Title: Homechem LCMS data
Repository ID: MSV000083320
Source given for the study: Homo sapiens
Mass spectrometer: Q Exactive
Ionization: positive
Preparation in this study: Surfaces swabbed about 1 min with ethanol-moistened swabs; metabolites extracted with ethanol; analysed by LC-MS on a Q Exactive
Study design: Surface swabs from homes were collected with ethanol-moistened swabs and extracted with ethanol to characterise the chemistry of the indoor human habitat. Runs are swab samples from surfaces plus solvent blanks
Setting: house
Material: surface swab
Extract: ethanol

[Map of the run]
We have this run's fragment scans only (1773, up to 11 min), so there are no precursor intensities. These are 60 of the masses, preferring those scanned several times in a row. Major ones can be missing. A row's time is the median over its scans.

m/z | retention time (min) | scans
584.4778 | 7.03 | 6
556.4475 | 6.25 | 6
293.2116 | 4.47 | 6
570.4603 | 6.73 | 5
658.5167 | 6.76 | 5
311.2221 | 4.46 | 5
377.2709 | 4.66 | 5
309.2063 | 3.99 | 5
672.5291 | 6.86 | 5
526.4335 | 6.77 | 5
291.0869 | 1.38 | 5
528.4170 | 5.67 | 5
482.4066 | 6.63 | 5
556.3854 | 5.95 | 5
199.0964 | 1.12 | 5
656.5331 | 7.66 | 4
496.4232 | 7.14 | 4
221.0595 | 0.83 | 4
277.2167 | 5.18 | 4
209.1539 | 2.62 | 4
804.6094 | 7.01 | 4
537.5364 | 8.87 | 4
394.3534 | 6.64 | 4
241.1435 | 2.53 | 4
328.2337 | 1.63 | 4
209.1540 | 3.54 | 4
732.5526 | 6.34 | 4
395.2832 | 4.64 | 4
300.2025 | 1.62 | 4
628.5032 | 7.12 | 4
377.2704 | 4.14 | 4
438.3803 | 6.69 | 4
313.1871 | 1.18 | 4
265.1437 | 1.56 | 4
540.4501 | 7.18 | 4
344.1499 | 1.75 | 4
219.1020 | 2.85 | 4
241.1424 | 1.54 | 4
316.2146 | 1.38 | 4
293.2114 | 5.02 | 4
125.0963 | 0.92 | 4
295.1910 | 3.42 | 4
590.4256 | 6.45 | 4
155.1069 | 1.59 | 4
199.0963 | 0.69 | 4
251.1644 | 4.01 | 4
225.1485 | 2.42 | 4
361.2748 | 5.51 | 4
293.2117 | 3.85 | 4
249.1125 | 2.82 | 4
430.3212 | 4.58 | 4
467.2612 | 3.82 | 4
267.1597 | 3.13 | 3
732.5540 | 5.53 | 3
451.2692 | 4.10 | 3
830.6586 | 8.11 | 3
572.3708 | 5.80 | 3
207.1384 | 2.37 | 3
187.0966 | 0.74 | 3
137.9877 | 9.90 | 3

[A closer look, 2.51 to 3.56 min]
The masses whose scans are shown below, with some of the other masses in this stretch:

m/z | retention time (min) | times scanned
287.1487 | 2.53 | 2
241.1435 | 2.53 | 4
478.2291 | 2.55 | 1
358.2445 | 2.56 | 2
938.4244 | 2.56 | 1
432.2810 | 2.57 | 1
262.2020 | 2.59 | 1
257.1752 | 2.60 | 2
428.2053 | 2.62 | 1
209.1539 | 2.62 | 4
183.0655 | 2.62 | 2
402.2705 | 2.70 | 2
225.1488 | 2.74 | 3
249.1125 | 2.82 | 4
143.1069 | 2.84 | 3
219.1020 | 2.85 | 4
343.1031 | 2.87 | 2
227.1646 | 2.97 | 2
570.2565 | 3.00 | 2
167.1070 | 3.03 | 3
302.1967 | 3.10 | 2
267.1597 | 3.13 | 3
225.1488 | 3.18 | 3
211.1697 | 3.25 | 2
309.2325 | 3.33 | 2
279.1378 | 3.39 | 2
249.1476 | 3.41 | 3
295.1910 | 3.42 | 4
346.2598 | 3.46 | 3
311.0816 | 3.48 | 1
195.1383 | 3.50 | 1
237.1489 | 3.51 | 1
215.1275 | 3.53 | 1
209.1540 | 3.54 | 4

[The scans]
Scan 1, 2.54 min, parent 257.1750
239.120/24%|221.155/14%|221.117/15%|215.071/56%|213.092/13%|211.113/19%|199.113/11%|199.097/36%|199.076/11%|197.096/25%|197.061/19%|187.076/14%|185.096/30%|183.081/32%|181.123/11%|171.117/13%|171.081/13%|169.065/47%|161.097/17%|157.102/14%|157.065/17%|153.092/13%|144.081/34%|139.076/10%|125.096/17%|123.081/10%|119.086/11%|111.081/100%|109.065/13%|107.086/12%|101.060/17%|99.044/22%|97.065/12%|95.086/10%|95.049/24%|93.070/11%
Ion formula C14H25O4+; adduct and structure open. This scan alone may not settle the call.

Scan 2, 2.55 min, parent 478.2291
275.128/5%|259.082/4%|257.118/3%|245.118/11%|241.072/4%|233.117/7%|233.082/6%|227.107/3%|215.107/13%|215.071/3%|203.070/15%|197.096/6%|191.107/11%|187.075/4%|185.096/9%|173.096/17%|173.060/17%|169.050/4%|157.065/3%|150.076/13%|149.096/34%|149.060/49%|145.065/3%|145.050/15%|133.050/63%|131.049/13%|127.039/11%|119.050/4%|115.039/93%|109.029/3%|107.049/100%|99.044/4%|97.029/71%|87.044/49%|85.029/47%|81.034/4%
C21H32O11, [M+NH4]+, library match (level 2). SMILES CC(CCc1ccc(O)cc1)OC1OC(COC2OCC(O)(CO)C2O)C(O)C(O)C1O A positional isomer or stereoisomer could give the same spectrum. Belongs to Lipids and lipid-like molecules / Fatty Acyls.
Fragment ions:
  85.029 = C4H5O2+
  87.044 = C4H7O2+
  97.029 = C5H5O2+
  107.049 = C7H7O+
  109.029 = C6H5O2+
  115.039 = C5H7O3+
  127.039 = C6H7O3+
  131.049 = C9H7O+
  133.050 = C5H9O4+
  145.050 = C6H9O4+
  149.060 = C9H9O2+
  149.096 = C10H13O+
  150.076 = C5H12NO4+
  157.065 = C11H9O+
  173.060 = C11H9O2+
  173.096 = C12H13O+
  185.096 = C13H13O+
  187.075 = C12H11O2+
  191.107 = C12H15O2+
  197.096 = C14H13O+
  203.070 = C12H11O3+
  215.071 = C13H11O3+
  215.107 = C14H15O2+
  233.082 = C13H13O4+
  233.117 = C14H17O3+
  241.072 = C11H13O6+
  245.118 = C15H17O3+
  257.118 = C16H17O3+
  259.082 = C11H15O7+

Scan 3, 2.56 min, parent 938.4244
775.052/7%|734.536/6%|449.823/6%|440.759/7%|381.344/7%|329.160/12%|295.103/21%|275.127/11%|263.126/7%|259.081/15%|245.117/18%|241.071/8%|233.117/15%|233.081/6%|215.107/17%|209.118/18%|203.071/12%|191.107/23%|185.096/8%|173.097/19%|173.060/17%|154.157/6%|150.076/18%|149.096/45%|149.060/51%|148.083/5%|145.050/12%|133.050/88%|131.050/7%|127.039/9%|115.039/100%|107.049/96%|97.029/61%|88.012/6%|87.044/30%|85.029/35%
Comes out with scan 2, and the two masses fit one molecule, C21H32O11, as [M+NH4]+ there and [2M+NH4]+ here. That would make the ion C42H68NO22+.
Fragment ions:
  85.029 = C4H5O2+
  87.044 = C4H7O2+
  97.029 = C5H5O2+
  107.049 = C7H7O+
  115.039 = C5H7O3+
  127.039 = C6H7O3+
  131.050 = C9H7O+
  133.050 = C5H9O4+
  145.050 = C6H9O4+
  149.060 = C9H9O2+
  149.096 = C10H13O+
  150.076 = C5H12NO4+
  173.060 = C11H9O2+
  173.097 = C12H13O+
  185.096 = C13H13O+
  191.107 = C12H15O2+
  203.071 = C12H11O3+
  209.118 = C12H17O3+
  215.107 = C14H15O2+
  233.081 = C13H13O4+
  233.117 = C14H17O3+
  241.071 = C11H13O6+
  245.117 = C15H17O3+
  259.081 = C11H15O7+
  295.103 = C11H19O9+
  329.160 = C16H25O7+

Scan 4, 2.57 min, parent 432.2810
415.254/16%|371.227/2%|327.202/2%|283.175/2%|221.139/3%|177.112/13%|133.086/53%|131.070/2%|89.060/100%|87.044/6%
Likely Nonaethylene glycol, OCCOCCOCCOCCOCCOCCOCCOCCOCCO (C18H38O10, [M+NH4]+).
Possible structures for C18H38O10 [M+NH4]+ (probability):
  88% Nonaethylene glycol, OCCOCCOCCOCCOCCOCCOCCOCCOCCO
  12% other
Fragment ions:
  87.044 = C4H7O2+
  89.060 = C4H9O2+ (piece *CCOCCO)
  133.086 = C6H13O3+ (piece *CCOCCOCCO)
  177.112 = C8H17O4+ (piece *CCOCCOCCOCCO)
  415.254 = C18H39O10+ loss of NH3

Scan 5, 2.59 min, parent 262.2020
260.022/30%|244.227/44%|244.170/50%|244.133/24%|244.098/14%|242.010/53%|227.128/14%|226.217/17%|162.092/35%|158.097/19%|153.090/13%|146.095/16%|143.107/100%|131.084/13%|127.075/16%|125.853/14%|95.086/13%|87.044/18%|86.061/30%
Tentative composition C13H28NO4+. This scan alone may not settle the call.

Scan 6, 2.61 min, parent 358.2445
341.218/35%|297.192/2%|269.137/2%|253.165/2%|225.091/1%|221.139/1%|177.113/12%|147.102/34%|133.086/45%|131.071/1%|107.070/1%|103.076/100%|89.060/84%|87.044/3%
Likely COCCOCCOCCOCCOCCOCCOCCO (C15H32O8, [M+NH4]+).
Possible structures for C15H32O8 [M+NH4]+ (probability):
  76% COCCOCCOCCOCCOCCOCCOCCO
  24% other
Fragment ions:
  89.060 = C4H9O2+
  103.076 = C5H11O2+ (piece *CCOCCOC)
  133.086 = C6H13O3+
  147.102 = C7H15O3+ (piece *CCOCCOCCOC)
  177.113 = C8H17O4+
  341.218 = C15H33O8+ loss of NH3

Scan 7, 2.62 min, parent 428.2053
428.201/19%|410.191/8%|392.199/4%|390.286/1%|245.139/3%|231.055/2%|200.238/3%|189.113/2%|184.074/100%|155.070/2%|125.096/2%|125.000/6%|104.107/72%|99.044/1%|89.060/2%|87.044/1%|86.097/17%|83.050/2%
Likely the lipid LPC 9:1;O2 (C17H34NO9P, [M+H]+).
Fragment ions:
  86.097 = C5H12N+
  104.107 = C5H14NO+
  125.000 = C2H6O4P+
  184.074 = C5H15NO4P+
  428.201 = C17H35NO9P+ (precursor)

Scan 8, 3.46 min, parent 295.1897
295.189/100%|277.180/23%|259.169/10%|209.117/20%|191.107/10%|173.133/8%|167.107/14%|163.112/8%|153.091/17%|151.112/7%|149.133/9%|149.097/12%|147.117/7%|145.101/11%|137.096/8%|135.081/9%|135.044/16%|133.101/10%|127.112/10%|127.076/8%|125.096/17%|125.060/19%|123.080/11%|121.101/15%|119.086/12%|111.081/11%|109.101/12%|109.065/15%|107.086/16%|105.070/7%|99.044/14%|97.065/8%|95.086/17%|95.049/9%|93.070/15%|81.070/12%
Ion formula C17H27O4+; adduct and structure open.
Fragment ions:
  81.070 = C6H9+
  93.070 = C7H9+
  95.049 = C6H7O+
  95.086 = C7H11+
  97.065 = C6H9O+ loss of C11H18O3
  99.044 = C5H7O2+ loss of C12H20O2
  105.070 = C8H9+ loss of C9H18O4
  107.086 = C8H11+ loss of C9H16O4
  109.065 = C7H9O+ loss of C10H18O3
  109.101 = C8H13+ loss of C9H14O4
  111.081 = C7H11O+ loss of C10H16O3
  119.086 = C9H11+ loss of C8H16O4
  121.101 = C9H13+ loss of C8H14O4
  123.080 = C8H11O+ loss of C9H16O3
  125.060 = C7H9O2+ loss of C10H18O2
  125.096 = C8H13O+ loss of C9H14O3
  127.076 = C7H11O2+ loss of C10H16O2
  127.112 = C8H15O+ loss of C9H12O3
  133.101 = C10H13+ loss of C7H14O4
  135.044 = C8H7O2+ loss of C9H20O2
  135.081 = C9H11O+ loss of C8H16O3
  137.096 = C9H13O+ loss of C8H14O3
  145.101 = C11H13+ loss of C6H14O4
  147.117 = C11H15+ loss of C6H12O4
  149.097 = C10H13O+ loss of C7H14O3
  149.133 = C11H17+ loss of C6H10O4
  151.112 = C10H15O+ loss of C7H12O3
  153.091 = C9H13O2+ loss of C8H14O2
  163.112 = C11H15O+ loss of C6H12O3
  167.107 = C10H15O2+ loss of C7H12O2
  173.133 = C13H17+ loss of C4H10O4
  191.107 = C12H15O2+ loss of C5H12O2
  209.117 = C12H17O3+ loss of C5H10O
  259.169 = C17H23O2+ loss of 2 H2O
  277.180 = C17H25O3+ loss of H2O
  295.189 = C17H27O4+ (precursor)

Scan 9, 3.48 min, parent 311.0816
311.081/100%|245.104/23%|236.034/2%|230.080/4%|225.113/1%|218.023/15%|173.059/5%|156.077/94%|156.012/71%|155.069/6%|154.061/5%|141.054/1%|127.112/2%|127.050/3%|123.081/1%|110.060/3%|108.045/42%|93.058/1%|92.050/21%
Neutral formula C12H14N4O4S ([M+H]+); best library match Sulfadimethoxine, SMILES COc1cc(NS(=O)(=O)c2ccc(N)cc2)nc(OC)n1. Regioisomers cannot be ruled out by MS2. (Benzenoids / Benzene and substituted derivatives).
Fragment ions:
  92.050 = C6H6N+ (piece *c1ccc(N)cc1)
  108.045 = C6H6NO+
  110.060 = C6H8NO+
  127.050 = C5H7N2O2+ loss of C7H8N2O2S
  154.061 = C6H8N3O2+ (piece *Nc1cc(OC)nc(OC)n1)
  156.012 = C6H6NO2S+ (piece *S(=O)(=O)c1ccc(N)cc1)
  156.077 = C6H10N3O2+ (piece *Nc1cc(OC)nc(OC)n1)
  218.023 = C6H8N3O4S+ (piece *S(=O)(=O)Nc1cc(OC)nc(OC)n1)
  245.104 = C12H13N4O2+ loss of H2O2S
  311.081 = C12H15N4O4S+ (precursor)

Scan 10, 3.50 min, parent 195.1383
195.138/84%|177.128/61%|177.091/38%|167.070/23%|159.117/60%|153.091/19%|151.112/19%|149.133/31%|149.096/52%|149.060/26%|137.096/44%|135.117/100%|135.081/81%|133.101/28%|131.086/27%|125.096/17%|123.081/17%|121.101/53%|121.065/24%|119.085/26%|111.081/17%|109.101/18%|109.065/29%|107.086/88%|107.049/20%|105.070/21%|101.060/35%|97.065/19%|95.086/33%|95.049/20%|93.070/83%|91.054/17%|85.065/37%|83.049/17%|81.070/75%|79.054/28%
Ion formula C12H19O2+; adduct and structure open.
Fragment ions:
  79.054 = C6H7+ loss of C6H12O2
  81.070 = C6H9+ loss of C6H10O2
  83.049 = C5H7O+ loss of C7H12O
  85.065 = C5H9O+ loss of C7H10O
  91.054 = C7H7+ loss of C5H12O2
  93.070 = C7H9+ loss of C5H10O2
  95.049 = C6H7O+ loss of C6H12O
  95.086 = C7H11+ loss of C5H8O2
  97.065 = C6H9O+ loss of C6H10O
  101.060 = C5H9O2+ loss of C7H10
  105.070 = C8H9+ loss of C4H10O2
  107.049 = C7H7O+ loss of C5H12O
  107.086 = C8H11+ loss of C4H8O2
  109.065 = C7H9O+ loss of C5H10O
  109.101 = C8H13+ loss of C4H6O2
  111.081 = C7H11O+ loss of C5H8O
  119.085 = C9H11+ loss of C3H8O2
  121.065 = C8H9O+ loss of C4H10O
  121.101 = C9H13+ loss of C3H6O2
  123.081 = C8H11O+ loss of C4H8O
  125.096 = C8H13O+ loss of C4H6O
  131.086 = C10H11+
  133.101 = C10H13+ loss of C2H6O2
  135.081 = C9H11O+ loss of C3H8O
  135.117 = C10H15+ loss of C2H4O2
  137.096 = C9H13O+ loss of C3H6O
  149.096 = C10H13O+ loss of C2H6O
  149.133 = C11H17+ loss of CH2O2
  151.112 = C10H15O+ loss of C2H4O
  153.091 = C9H13O2+ loss of C3H6
  159.117 = C12H15+ loss of 2 H2O
  177.128 = C12H17O+ loss of H2O
  195.138 = C12H19O2+ (precursor)

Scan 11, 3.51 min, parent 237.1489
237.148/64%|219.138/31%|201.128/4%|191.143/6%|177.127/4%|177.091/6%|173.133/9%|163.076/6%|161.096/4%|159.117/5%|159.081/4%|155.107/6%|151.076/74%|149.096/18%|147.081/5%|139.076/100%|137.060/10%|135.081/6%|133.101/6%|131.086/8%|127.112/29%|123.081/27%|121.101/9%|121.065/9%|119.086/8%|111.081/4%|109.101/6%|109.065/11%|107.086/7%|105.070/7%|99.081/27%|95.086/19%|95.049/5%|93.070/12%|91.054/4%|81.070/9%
Ion formula C14H21O3+; adduct and structure open.
Fragment ions:
  81.070 = C6H9+ loss of C8H12O3
  91.054 = C7H7+ loss of C7H14O3
  93.070 = C7H9+ loss of C7H12O3
  95.049 = C6H7O+ loss of C8H14O2
  95.086 = C7H11+ loss of C7H10O3
  99.081 = C6H11O+ loss of C8H10O2
  105.070 = C8H9+ loss of C6H12O3
  107.086 = C8H11+ loss of C6H10O3
  109.065 = C7H9O+ loss of C7H12O2
  109.101 = C8H13+ loss of C6H8O3
  111.081 = C7H11O+ loss of C7H10O2
  119.086 = C9H11+ loss of C5H10O3
  121.065 = C8H9O+ loss of C6H12O2
  121.101 = C9H13+ loss of C5H8O3
  123.081 = C8H11O+ loss of C6H10O2
  127.112 = C8H15O+ loss of C6H6O2
  131.086 = C10H11+ loss of C4H10O3
  133.101 = C10H13+ loss of C4H8O3
  135.081 = C9H11O+ loss of C5H10O2
  137.060 = C8H9O2+ loss of C6H12O
  139.076 = C8H11O2+ loss of C6H10O
  147.081 = C10H11O+ loss of C4H10O2
  149.096 = C10H13O+ loss of C4H8O2
  151.076 = C9H11O2+ loss of C5H10O
  155.107 = C9H15O2+ loss of C5H6O
  159.117 = C12H15+ loss of C2H6O3
  163.076 = C10H11O2+ loss of C4H10O
  173.133 = C13H17+ loss of CH2O2 + H2O
  177.091 = C11H13O2+ loss of C3H8O
  191.143 = C13H19O+ loss of CH2O2
  219.138 = C14H19O2+ loss of H2O
  237.148 = C14H21O3+ (precursor)

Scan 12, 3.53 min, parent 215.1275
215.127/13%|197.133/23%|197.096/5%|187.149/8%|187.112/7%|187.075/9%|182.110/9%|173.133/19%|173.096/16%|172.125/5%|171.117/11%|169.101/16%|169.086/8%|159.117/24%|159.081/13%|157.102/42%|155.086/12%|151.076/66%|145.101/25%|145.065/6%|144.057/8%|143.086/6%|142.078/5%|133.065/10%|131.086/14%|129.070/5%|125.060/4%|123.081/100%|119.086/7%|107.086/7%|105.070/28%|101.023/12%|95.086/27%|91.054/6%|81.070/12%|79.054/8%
Likely formula C11H18O4 ([M+H]+, ion C11H19O4+).
Fragment ions:
  79.054 = C6H7+ loss of C5H12O4
  81.070 = C6H9+ loss of C5H10O4
  91.054 = C7H7+
  95.086 = C7H11+ loss of C4H8O4
  101.023 = C4H5O3+ loss of C7H14O
  105.070 = C8H9+
  107.086 = C8H11+ loss of C3H8O4
  119.086 = C9H11+
  123.081 = C8H11O+ loss of C3H8O3
  125.060 = C7H9O2+ loss of C4H10O2
  129.070 = C10H9+
  131.086 = C10H11+
  133.065 = C9H9O+
  143.086 = C11H11+
  145.065 = C10H9O+
  151.076 = C9H11O2+
  169.086 = C9H13O3+ loss of C2H6O
  215.127 = C11H19O4+ (precursor)

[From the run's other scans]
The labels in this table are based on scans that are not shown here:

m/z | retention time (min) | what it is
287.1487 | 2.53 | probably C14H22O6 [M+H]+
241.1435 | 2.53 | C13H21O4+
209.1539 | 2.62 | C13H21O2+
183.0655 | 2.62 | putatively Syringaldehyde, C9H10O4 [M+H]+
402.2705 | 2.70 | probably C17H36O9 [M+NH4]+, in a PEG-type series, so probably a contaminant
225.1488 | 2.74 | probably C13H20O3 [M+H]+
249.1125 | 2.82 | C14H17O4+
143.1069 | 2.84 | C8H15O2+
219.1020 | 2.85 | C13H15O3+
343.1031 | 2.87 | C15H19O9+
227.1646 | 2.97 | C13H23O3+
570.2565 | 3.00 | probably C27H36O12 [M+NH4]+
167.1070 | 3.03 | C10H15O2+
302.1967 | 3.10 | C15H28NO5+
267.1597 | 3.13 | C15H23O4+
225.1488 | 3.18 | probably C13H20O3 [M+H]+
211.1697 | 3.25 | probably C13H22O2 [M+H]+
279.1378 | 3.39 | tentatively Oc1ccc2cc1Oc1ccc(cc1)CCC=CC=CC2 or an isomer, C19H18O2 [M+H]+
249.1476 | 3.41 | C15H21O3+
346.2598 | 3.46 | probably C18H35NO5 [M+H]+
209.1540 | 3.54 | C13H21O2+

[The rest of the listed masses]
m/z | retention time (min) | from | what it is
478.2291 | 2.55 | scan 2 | putatively CC(CCc1ccc(O)cc1)OC1OC(COC2OCC(O)(CO)C2O)C(O)C(O)C1O or an isomer, C21H32O11 [M+NH4]+
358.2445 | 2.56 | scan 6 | likely COCCOCCOCCOCCOCCOCCOCCO, C15H32O8 [M+NH4]+, usually a lab contaminant
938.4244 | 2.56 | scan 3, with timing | probably [2M+NH4]+ of the molecule that gives 478.2291 (C21H32O11)
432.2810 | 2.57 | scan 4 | likely Nonaethylene glycol, C18H38O10 [M+NH4]+, usually a lab contaminant
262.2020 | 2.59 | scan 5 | tentatively C13H28NO4+
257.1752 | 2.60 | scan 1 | probably C14H25O4+
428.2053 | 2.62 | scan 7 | likely LPC 9:1;O2, C17H34NO9P [M+H]+
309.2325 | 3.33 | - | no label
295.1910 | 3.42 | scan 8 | C17H27O4+
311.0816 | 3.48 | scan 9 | putatively Sulfadimethoxine, C12H14N4O4S [M+H]+, often an added standard
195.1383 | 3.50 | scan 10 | C12H19O2+
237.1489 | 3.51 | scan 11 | C14H21O3+
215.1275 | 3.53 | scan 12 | probably C11H18O4 [M+H]+

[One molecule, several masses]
- At 2.55 min, 2 masses probably come from one molecule, putatively CC(CCc1ccc(O)cc1)OC1OC(COC2OCC(O)(CO)C2O)C(O)C(O)C1O or an isomer (C21H32O11): 478.2291 [M+NH4]+ and 938.4244 [2M+NH4]+.